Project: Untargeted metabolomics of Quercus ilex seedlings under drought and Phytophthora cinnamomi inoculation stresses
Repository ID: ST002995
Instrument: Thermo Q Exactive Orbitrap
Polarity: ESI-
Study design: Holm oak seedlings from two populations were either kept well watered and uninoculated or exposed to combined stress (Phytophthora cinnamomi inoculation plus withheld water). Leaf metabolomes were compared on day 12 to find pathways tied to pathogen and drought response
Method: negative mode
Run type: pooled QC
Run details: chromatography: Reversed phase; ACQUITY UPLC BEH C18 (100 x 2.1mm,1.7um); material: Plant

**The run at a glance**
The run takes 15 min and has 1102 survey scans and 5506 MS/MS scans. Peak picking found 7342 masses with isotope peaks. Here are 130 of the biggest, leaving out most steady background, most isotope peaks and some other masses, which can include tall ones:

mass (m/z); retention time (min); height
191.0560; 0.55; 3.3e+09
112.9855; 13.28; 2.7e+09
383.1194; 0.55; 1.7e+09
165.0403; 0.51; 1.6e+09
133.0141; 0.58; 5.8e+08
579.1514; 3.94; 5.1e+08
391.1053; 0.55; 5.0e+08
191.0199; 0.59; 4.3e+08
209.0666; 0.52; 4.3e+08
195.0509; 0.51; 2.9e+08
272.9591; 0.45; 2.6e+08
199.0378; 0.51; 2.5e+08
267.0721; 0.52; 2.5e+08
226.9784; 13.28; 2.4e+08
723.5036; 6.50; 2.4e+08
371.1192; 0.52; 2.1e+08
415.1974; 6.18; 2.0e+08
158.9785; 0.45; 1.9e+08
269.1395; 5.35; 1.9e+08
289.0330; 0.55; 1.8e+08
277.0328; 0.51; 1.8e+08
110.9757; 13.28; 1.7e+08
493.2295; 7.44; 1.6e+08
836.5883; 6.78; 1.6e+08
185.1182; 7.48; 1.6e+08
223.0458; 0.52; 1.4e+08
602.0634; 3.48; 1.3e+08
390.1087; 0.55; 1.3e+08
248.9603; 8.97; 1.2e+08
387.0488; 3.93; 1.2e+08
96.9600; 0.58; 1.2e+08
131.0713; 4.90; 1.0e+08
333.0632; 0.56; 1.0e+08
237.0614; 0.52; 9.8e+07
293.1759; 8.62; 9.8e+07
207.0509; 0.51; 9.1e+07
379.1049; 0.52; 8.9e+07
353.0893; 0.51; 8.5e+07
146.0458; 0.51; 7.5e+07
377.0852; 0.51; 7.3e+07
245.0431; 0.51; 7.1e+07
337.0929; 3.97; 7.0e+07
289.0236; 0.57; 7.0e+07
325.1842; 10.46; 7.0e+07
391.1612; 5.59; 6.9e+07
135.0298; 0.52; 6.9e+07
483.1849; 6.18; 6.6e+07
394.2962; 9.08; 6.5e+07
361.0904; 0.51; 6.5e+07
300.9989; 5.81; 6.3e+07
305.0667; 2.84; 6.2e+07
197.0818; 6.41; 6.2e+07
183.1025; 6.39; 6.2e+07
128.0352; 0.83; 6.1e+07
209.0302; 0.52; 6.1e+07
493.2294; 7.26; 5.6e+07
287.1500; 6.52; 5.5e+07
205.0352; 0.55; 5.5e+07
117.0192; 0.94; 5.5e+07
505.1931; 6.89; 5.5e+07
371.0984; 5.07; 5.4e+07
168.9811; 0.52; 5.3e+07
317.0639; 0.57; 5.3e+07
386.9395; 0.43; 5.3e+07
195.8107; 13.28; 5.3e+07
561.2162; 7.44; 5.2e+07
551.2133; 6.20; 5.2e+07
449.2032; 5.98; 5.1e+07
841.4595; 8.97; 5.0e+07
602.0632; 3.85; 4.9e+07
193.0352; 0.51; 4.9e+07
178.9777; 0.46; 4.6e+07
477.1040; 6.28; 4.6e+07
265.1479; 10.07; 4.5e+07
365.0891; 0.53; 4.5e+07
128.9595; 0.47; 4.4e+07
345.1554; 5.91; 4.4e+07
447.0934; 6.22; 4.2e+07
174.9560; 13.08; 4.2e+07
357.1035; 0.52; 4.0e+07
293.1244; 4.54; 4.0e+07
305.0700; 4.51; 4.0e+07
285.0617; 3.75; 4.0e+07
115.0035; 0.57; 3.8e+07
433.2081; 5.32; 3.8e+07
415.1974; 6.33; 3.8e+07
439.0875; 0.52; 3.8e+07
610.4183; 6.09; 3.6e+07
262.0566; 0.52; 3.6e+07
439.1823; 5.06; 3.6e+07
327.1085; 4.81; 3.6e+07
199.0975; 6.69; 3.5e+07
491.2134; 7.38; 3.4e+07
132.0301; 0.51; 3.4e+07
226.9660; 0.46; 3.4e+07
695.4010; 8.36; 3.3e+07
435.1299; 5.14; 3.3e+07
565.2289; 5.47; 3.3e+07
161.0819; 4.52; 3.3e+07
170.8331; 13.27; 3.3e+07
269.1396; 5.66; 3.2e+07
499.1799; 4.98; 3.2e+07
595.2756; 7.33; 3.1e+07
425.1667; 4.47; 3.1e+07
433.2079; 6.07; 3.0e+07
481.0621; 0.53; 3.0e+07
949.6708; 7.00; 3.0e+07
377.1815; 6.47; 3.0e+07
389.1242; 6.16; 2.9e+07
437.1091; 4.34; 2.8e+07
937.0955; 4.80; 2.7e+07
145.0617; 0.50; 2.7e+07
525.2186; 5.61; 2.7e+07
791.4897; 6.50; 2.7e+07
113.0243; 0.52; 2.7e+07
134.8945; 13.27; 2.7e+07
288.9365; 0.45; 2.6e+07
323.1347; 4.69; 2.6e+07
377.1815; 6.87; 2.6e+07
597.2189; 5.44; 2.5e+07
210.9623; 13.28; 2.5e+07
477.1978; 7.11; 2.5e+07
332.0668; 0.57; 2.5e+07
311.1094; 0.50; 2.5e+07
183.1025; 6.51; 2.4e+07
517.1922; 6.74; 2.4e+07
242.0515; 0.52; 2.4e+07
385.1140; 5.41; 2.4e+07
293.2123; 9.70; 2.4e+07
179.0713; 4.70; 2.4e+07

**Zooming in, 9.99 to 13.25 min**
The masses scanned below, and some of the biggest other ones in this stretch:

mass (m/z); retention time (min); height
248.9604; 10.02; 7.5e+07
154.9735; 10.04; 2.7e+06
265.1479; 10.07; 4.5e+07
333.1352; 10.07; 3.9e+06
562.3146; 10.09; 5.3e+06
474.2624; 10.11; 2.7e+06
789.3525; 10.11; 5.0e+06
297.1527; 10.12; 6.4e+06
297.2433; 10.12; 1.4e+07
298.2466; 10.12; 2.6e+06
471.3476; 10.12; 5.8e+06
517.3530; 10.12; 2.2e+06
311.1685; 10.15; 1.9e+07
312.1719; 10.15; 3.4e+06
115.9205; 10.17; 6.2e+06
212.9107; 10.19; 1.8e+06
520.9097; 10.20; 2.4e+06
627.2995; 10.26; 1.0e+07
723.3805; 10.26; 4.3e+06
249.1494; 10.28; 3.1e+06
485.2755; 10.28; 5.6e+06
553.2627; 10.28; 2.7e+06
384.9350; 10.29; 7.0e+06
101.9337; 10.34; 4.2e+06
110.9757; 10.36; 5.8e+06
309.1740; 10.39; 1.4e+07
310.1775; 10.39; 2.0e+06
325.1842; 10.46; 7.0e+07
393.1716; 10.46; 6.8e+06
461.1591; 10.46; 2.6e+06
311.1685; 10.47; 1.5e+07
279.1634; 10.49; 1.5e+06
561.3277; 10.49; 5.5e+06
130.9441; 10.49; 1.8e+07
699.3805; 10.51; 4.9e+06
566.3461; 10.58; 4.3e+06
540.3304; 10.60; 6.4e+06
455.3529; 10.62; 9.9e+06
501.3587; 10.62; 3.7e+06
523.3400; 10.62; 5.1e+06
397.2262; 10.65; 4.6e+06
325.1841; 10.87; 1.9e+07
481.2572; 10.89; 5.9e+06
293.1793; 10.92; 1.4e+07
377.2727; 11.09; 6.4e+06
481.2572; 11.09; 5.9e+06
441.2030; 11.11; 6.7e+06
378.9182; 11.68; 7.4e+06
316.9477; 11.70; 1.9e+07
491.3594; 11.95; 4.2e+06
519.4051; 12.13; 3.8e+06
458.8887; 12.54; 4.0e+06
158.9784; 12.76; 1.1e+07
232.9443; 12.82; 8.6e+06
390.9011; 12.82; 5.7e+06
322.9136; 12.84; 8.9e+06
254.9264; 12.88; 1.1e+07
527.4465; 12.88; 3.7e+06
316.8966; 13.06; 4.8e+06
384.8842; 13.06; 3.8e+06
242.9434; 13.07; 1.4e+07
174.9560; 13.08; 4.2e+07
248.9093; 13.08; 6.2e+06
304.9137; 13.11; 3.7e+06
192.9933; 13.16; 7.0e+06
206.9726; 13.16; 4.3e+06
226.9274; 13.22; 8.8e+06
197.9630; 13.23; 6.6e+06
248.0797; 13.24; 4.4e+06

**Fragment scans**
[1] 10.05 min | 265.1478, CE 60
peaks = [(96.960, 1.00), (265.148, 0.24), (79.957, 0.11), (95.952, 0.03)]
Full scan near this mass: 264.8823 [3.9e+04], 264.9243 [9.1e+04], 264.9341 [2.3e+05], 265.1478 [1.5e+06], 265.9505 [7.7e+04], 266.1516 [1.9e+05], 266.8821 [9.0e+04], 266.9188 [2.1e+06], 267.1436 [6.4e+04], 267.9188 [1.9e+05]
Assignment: Dodecyl sulfate, CCCCCCCCCCCCOS(=O)(=O)O or a close isomer (C12H26O4S, [M-H]-).
Fragment ions:
  96.960: HO4S-
  265.148: C12H25O4S- (precursor)

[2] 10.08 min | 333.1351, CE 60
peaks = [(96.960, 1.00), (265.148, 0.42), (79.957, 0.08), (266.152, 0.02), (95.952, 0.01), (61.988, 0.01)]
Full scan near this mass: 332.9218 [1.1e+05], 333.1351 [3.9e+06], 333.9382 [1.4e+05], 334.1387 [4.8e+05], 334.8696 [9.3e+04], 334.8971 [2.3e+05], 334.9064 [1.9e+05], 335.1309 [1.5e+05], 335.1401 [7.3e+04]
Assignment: Comes out with scan 1, and together they fit one molecule, C12H26O4S, as [M-H]- there and [M-H+HCOONa]- here. Likely Dodecyl sulfate, CCCCCCCCCCCCOS(=O)(=O)O or a close isomer (C12H26O4S, [M-H+HCOONa]-). Likely class: Organic sulfuric acids and derivatives. Another ion of the same compound would help confirm this.
Fragment ions:
  96.960: HO4S-
  265.148: C12H25O4S- (CHNaO2 lost)

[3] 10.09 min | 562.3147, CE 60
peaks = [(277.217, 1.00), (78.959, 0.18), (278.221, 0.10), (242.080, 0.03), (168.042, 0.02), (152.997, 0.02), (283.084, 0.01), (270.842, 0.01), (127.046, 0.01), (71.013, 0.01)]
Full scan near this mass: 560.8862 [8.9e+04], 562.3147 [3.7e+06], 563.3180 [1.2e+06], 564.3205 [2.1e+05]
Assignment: C27H49NO9P-; most likely C26H48NO7P as [M+HCOO]-. No structure assigned. Likely class: Glycerophospholipids.
Fragment ions:
  78.959: O3P-
  277.217: C18H29O2-

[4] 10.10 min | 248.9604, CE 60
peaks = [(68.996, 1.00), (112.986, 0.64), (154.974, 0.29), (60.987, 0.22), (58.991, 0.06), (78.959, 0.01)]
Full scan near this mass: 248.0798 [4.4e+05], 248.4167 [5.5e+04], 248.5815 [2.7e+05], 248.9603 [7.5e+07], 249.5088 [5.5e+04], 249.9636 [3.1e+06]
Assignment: Reads as inorganic or metal-containing ion.

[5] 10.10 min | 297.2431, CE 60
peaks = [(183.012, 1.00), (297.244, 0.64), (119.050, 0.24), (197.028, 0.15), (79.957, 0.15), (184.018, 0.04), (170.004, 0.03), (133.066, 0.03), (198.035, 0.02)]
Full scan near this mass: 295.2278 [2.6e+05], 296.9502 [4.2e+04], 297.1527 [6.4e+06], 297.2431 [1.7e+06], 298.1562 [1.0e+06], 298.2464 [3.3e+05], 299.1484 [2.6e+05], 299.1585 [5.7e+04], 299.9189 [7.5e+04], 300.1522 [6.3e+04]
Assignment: C18H33O3-; most likely C18H34O3 as [M-H]-. No structure assigned. The spectrum may be mixed.

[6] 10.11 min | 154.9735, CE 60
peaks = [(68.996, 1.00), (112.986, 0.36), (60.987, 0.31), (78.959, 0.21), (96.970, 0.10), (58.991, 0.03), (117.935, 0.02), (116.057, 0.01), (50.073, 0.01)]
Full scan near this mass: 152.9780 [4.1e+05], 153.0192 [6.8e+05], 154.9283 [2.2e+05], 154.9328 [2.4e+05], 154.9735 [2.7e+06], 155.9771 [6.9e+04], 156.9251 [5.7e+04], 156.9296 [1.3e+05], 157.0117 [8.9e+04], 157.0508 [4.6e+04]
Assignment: Reads as inorganic or metal-containing ion.

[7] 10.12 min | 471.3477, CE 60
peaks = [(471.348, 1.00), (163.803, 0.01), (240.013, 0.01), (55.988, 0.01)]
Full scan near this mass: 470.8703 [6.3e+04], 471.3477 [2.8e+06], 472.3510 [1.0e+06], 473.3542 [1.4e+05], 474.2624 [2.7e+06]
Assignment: Ion formula probably C30H47O4-.

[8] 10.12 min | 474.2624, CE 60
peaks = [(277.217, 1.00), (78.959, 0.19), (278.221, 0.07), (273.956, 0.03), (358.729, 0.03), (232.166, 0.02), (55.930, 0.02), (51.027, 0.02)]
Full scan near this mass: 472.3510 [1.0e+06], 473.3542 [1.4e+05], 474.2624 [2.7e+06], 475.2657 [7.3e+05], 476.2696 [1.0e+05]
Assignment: Likely the lipid LPE 18:3 (C23H42NO7P, [M-H]-).
Fragment ions:
  78.959: O3P-
  277.217: C18H29O2-

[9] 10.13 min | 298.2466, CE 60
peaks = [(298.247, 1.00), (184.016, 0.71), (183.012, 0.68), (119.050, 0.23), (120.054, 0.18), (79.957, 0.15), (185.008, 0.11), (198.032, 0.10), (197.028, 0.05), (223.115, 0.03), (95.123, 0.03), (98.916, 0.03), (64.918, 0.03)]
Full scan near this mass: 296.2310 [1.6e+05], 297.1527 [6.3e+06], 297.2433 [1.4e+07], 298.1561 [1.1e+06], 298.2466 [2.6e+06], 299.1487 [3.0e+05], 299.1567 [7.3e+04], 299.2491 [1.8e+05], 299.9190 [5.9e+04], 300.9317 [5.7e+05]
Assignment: Ion formula C18H33O3-; adduct and structure open. The selected precursor is its M+1 isotope peak.

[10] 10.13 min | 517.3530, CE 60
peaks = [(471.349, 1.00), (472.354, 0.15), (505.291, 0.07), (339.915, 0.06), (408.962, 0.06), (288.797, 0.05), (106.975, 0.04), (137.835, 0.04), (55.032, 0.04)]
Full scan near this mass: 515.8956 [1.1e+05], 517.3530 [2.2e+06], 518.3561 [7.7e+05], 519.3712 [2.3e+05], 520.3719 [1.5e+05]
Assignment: Ion formula C31H49O6-; adduct and structure open. Likely class: Prenol lipids.
Fragment ions:
  471.349: C30H47O4- (CH2O2 lost)

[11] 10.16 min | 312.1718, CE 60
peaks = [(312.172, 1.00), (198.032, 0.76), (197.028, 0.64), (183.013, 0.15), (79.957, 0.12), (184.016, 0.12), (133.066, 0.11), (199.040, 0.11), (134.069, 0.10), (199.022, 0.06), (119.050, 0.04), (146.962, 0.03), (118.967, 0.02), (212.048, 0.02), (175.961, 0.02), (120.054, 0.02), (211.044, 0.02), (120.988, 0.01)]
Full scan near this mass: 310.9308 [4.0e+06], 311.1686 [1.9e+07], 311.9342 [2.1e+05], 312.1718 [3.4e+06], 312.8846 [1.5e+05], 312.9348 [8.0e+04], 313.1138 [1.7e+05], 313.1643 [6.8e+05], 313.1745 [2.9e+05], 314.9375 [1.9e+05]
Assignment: Ion formula C17H27O3S-; adduct and structure open. The selected precursor is its M+1 isotope peak.

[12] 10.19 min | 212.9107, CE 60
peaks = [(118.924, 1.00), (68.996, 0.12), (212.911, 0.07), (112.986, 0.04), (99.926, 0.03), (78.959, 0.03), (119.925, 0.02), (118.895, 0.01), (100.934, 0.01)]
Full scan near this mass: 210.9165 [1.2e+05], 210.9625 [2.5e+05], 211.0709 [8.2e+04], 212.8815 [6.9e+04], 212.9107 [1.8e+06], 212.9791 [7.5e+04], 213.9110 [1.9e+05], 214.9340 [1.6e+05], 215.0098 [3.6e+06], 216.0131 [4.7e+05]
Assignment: Reads as inorganic or metal-containing ion.

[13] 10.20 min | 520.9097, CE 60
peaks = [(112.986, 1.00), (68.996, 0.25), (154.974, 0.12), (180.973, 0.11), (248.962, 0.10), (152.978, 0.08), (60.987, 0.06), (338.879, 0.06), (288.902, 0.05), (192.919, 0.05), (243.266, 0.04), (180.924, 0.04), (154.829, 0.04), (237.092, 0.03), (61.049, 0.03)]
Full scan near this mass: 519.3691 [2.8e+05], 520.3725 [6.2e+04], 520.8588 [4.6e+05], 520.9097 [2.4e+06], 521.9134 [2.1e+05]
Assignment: Reads as inorganic or metal-containing ion.

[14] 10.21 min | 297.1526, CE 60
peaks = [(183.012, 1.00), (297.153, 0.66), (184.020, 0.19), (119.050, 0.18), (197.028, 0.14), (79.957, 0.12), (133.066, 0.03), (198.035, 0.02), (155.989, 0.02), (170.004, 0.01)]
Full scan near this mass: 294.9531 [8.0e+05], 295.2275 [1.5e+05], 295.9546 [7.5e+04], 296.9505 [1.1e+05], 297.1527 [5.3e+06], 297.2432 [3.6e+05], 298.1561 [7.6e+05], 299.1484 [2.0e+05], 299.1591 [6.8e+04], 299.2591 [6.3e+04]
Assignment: [M-H]- of C16H26O3S; a weak lead is 4-decan-3-ylbenzenesulfonic acid, CCCCCCCC(CC)c1ccc(S(=O)(=O)O)cc1 or something close to it.
Fragment ions:
  119.050: C8H7O-
  183.012: C8H7O3S-
  184.020: C8H8O3S-•
  197.028: C9H9O3S-
  297.153: C16H25O3S- (precursor)
Possible structures for C16H26O3S [M-H]- (probability):
  4-decan-3-ylbenzenesulfonic acid, CCCCCCCC(CC)c1ccc(S(=O)(=O)O)cc1 0.26
  4-decan-5-ylbenzenesulfonic acid, CCCCCC(CCCC)c1ccc(S(=O)(=O)O)cc1 0.13
  C10-LAS, CCCCCCC(CCC)c1ccc(S(=O)(=O)O)cc1 0.10
  4-decan-2-ylbenzenesulfonic acid, CCCCCCCCC(C)c1ccc(S(=O)(=O)O)cc1 0.09
  none of these 0.42

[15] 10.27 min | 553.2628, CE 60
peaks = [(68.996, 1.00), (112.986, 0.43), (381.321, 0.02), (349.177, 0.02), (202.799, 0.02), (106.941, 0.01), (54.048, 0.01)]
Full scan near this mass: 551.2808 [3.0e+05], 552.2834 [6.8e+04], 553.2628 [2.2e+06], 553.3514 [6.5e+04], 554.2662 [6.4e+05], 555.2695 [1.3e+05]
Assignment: Ion formula probably C26H42NaO11-. Another ion of the same compound would help confirm this.
Fragment ions:
  68.996: CH2NaO2-
  112.986: C2H2NaO4-

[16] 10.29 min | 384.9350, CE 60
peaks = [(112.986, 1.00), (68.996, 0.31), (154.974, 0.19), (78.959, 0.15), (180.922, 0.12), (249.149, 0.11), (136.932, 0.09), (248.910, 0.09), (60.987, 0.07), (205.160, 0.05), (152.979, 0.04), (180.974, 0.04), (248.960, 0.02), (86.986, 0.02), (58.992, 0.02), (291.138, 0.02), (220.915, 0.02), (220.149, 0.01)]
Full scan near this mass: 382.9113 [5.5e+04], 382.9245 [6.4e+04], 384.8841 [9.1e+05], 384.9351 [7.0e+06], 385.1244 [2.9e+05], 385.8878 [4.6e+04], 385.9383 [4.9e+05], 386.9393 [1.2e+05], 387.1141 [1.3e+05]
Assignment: Reads as inorganic or metal-containing ion.

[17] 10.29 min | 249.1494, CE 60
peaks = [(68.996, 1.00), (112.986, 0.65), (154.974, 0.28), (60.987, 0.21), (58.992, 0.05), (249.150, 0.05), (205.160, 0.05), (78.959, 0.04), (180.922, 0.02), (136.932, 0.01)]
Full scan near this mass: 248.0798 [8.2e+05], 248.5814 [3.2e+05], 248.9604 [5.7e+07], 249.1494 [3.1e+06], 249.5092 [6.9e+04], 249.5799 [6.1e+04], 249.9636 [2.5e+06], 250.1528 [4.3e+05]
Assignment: Ion formula probably C15H21O3-. The call may need more than this one scan. Some main peaks are unassigned, so the spectrum may be mixed. The spectrum may be mixed.

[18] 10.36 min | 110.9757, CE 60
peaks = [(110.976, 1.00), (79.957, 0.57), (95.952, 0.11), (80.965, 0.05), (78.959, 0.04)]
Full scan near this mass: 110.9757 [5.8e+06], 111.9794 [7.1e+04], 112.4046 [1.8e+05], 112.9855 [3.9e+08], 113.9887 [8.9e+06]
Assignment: Likely Methyl bisulfate, COS(=O)(=O)O (CH4O4S, [M-H]-).
Fragment ions:
  80.965: HO3S- (CH2O lost)
  110.976: CH3O4S- (precursor)
Possible structures for CH4O4S [M-H]- (probability):
  Methyl bisulfate, COS(=O)(=O)O 0.81
  none of these 0.19

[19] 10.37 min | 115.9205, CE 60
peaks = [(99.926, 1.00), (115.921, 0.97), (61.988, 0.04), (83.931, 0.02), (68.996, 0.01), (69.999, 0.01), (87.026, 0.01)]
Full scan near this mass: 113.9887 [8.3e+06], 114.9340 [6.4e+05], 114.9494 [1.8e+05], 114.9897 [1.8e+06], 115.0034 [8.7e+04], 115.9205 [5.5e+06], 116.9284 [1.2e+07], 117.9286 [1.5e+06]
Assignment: Reads as inorganic or metal-containing ion.

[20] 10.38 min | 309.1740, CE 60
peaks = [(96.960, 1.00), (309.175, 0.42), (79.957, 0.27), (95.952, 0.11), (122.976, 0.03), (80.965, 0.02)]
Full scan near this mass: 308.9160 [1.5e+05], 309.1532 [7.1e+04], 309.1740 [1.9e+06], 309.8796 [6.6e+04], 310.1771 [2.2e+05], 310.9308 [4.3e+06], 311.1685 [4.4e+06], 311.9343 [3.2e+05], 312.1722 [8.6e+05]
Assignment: Likely C12-ae1s (tentative), CCCCCCCCCCCCOCCOS(=O)(=O)O or a close isomer (C14H30O5S, [M-H]-).
Fragment ions:
  96.960: HO4S-
  309.175: C14H29O5S- (precursor)

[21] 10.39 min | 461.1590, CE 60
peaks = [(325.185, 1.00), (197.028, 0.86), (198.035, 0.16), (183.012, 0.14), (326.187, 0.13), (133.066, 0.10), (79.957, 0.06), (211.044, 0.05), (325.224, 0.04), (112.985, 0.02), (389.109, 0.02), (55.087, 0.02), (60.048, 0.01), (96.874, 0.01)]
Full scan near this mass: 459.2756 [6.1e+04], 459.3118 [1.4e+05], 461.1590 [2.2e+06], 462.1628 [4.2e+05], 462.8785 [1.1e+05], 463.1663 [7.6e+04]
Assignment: Formula candidates: C21H26N4O6P-, score 0.47. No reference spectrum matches.

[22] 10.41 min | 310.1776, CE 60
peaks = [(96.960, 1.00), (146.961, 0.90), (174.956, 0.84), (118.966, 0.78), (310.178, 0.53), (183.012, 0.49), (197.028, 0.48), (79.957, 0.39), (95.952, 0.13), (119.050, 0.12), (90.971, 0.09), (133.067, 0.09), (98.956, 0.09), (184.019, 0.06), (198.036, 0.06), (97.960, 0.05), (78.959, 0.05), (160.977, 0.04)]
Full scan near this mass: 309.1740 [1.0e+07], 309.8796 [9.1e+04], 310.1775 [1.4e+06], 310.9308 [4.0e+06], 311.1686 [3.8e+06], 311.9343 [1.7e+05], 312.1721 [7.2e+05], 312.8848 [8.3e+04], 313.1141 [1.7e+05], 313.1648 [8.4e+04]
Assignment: Ion formula C14H29O5S-; adduct and structure open. The selected precursor is its M+1 isotope peak.

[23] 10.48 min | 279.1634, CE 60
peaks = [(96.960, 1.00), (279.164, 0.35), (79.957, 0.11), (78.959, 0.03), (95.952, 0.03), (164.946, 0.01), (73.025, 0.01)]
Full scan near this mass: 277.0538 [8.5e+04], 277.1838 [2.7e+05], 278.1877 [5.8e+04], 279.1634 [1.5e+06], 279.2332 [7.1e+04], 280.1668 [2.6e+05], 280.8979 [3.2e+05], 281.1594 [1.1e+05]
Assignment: Likely calcium adduct ion: CaC15H27O2-.

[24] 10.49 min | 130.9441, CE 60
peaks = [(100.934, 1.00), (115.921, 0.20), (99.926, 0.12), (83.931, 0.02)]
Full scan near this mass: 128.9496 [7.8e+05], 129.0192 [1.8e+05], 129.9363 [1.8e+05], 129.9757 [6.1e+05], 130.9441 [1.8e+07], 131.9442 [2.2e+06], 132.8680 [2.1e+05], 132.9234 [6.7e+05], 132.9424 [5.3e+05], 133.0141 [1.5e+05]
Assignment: Reads as inorganic or metal-containing ion.

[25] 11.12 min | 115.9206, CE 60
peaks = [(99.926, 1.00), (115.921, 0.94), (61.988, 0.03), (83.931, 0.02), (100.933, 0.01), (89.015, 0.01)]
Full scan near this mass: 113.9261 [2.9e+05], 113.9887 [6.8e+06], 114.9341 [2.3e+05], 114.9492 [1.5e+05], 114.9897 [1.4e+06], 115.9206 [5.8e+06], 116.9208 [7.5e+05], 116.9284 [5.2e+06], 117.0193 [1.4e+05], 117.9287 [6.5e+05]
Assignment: Reads as inorganic or metal-containing ion.

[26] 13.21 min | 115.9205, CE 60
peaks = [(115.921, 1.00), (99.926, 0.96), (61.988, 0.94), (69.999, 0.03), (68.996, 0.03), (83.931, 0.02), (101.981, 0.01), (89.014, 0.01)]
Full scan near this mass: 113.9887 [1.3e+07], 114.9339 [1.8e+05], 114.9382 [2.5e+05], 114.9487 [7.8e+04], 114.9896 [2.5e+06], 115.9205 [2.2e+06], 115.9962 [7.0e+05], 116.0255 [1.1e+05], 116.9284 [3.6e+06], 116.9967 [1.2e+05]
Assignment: Reads as inorganic or metal-containing ion.

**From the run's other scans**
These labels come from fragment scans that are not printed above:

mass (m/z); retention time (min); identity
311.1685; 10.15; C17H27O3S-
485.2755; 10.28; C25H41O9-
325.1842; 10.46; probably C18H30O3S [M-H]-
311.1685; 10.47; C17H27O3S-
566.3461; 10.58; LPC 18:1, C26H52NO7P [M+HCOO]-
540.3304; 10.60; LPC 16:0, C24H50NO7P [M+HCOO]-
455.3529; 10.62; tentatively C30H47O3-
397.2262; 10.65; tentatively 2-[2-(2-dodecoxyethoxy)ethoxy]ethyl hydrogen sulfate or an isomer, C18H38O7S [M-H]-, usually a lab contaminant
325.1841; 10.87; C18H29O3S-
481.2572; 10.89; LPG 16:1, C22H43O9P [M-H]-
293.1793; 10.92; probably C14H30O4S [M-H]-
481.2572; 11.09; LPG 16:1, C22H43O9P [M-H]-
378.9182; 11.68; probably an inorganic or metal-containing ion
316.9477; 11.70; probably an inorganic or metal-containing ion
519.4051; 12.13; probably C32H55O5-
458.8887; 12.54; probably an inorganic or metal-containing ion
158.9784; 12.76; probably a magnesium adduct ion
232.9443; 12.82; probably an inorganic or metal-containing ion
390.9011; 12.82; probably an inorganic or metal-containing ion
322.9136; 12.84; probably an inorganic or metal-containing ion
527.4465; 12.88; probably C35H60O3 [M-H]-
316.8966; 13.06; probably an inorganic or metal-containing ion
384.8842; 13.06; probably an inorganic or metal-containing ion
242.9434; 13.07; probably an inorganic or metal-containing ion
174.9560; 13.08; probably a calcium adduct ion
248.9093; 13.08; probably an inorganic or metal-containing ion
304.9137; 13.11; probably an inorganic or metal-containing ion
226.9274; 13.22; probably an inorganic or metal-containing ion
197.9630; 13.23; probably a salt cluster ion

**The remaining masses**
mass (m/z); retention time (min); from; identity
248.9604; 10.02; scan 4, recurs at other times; probably an inorganic or metal-containing ion (perhaps background, or a peak's tail)
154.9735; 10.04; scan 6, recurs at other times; probably an inorganic or metal-containing ion (perhaps background, or a peak's tail)
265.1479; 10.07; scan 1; Dodecyl sulfate or an isomer, C12H26O4S [M-H]-, usually a lab contaminant
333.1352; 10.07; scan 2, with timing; probably [M-H+HCOONa]- of the molecule that gives 265.1479 (Dodecyl sulfate or an isomer), usually a lab contaminant
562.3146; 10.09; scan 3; probably C26H48NO7P [M+HCOO]-
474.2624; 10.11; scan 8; likely LPE 18:3, C23H42NO7P [M-H]-
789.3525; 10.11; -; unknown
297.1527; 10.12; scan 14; tentatively 4-decan-3-ylbenzenesulfonic acid or an isomer, C16H26O3S [M-H]-, usually a lab contaminant
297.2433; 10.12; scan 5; probably C18H34O3 [M-H]- (the spectrum may be mixed)
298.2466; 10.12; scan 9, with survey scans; probably an isotope peak of 297.2433
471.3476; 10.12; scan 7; tentatively C30H47O4-
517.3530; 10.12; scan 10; C31H49O6-
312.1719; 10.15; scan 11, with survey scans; probably an isotope peak of 311.1685
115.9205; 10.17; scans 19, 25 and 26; probably an inorganic or metal-containing ion
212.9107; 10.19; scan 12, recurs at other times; probably an inorganic or metal-containing ion (perhaps background, or a peak's tail)
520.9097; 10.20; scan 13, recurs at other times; probably an inorganic or metal-containing ion (perhaps background, or a peak's tail)
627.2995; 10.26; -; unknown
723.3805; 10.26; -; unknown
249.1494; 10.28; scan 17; tentatively C15H21O3- (the spectrum may be mixed)
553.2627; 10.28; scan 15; tentatively C26H42NaO11-
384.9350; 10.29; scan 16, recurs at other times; probably an inorganic or metal-containing ion (perhaps background, or a peak's tail)
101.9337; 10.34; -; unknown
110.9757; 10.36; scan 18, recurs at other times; likely Methyl bisulfate, CH4O4S [M-H]- (perhaps background, or a peak's tail)
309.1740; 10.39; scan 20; likely C12-ae1s (tentative) or an isomer, C14H30O5S [M-H]-, usually a lab contaminant
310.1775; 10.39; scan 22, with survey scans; probably an isotope peak of 309.1740
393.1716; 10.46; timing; probably [M-H+HCOONa]- of the molecule that gives 325.1842 (C18H30O3S)
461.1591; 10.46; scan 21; unknown
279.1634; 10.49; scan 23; probably a calcium adduct ion
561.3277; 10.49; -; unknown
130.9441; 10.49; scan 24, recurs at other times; probably an inorganic or metal-containing ion (perhaps background, or a peak's tail)
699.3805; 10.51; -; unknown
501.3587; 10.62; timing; probably [M+HCOO]- of the molecule that gives 455.3529 (tentatively C30H48O3)
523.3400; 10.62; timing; probably [M-H+HCOONa]- of the molecule that gives 455.3529 (tentatively C30H48O3)
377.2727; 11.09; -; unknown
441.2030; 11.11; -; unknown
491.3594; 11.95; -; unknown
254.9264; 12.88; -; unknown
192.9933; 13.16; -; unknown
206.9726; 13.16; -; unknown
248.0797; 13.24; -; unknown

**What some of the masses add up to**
- At 10.07 min, 2 masses probably come from one molecule, Dodecyl sulfate or an isomer (C12H26O4S), usually a lab contaminant: 265.1479 [M-H]- and 333.1352 [M-H+HCOONa]-.
- At 10.46 min, 2 masses probably come from one molecule, C18H30O3S: 325.1842 [M-H]- and 393.1716 [M-H+HCOONa]-.
- At 10.62 min, 3 masses probably come from one molecule, C30H48O3: 455.3529 [M-H]-, 501.3587 [M+HCOO]- and 523.3400 [M-H+HCOONa]-.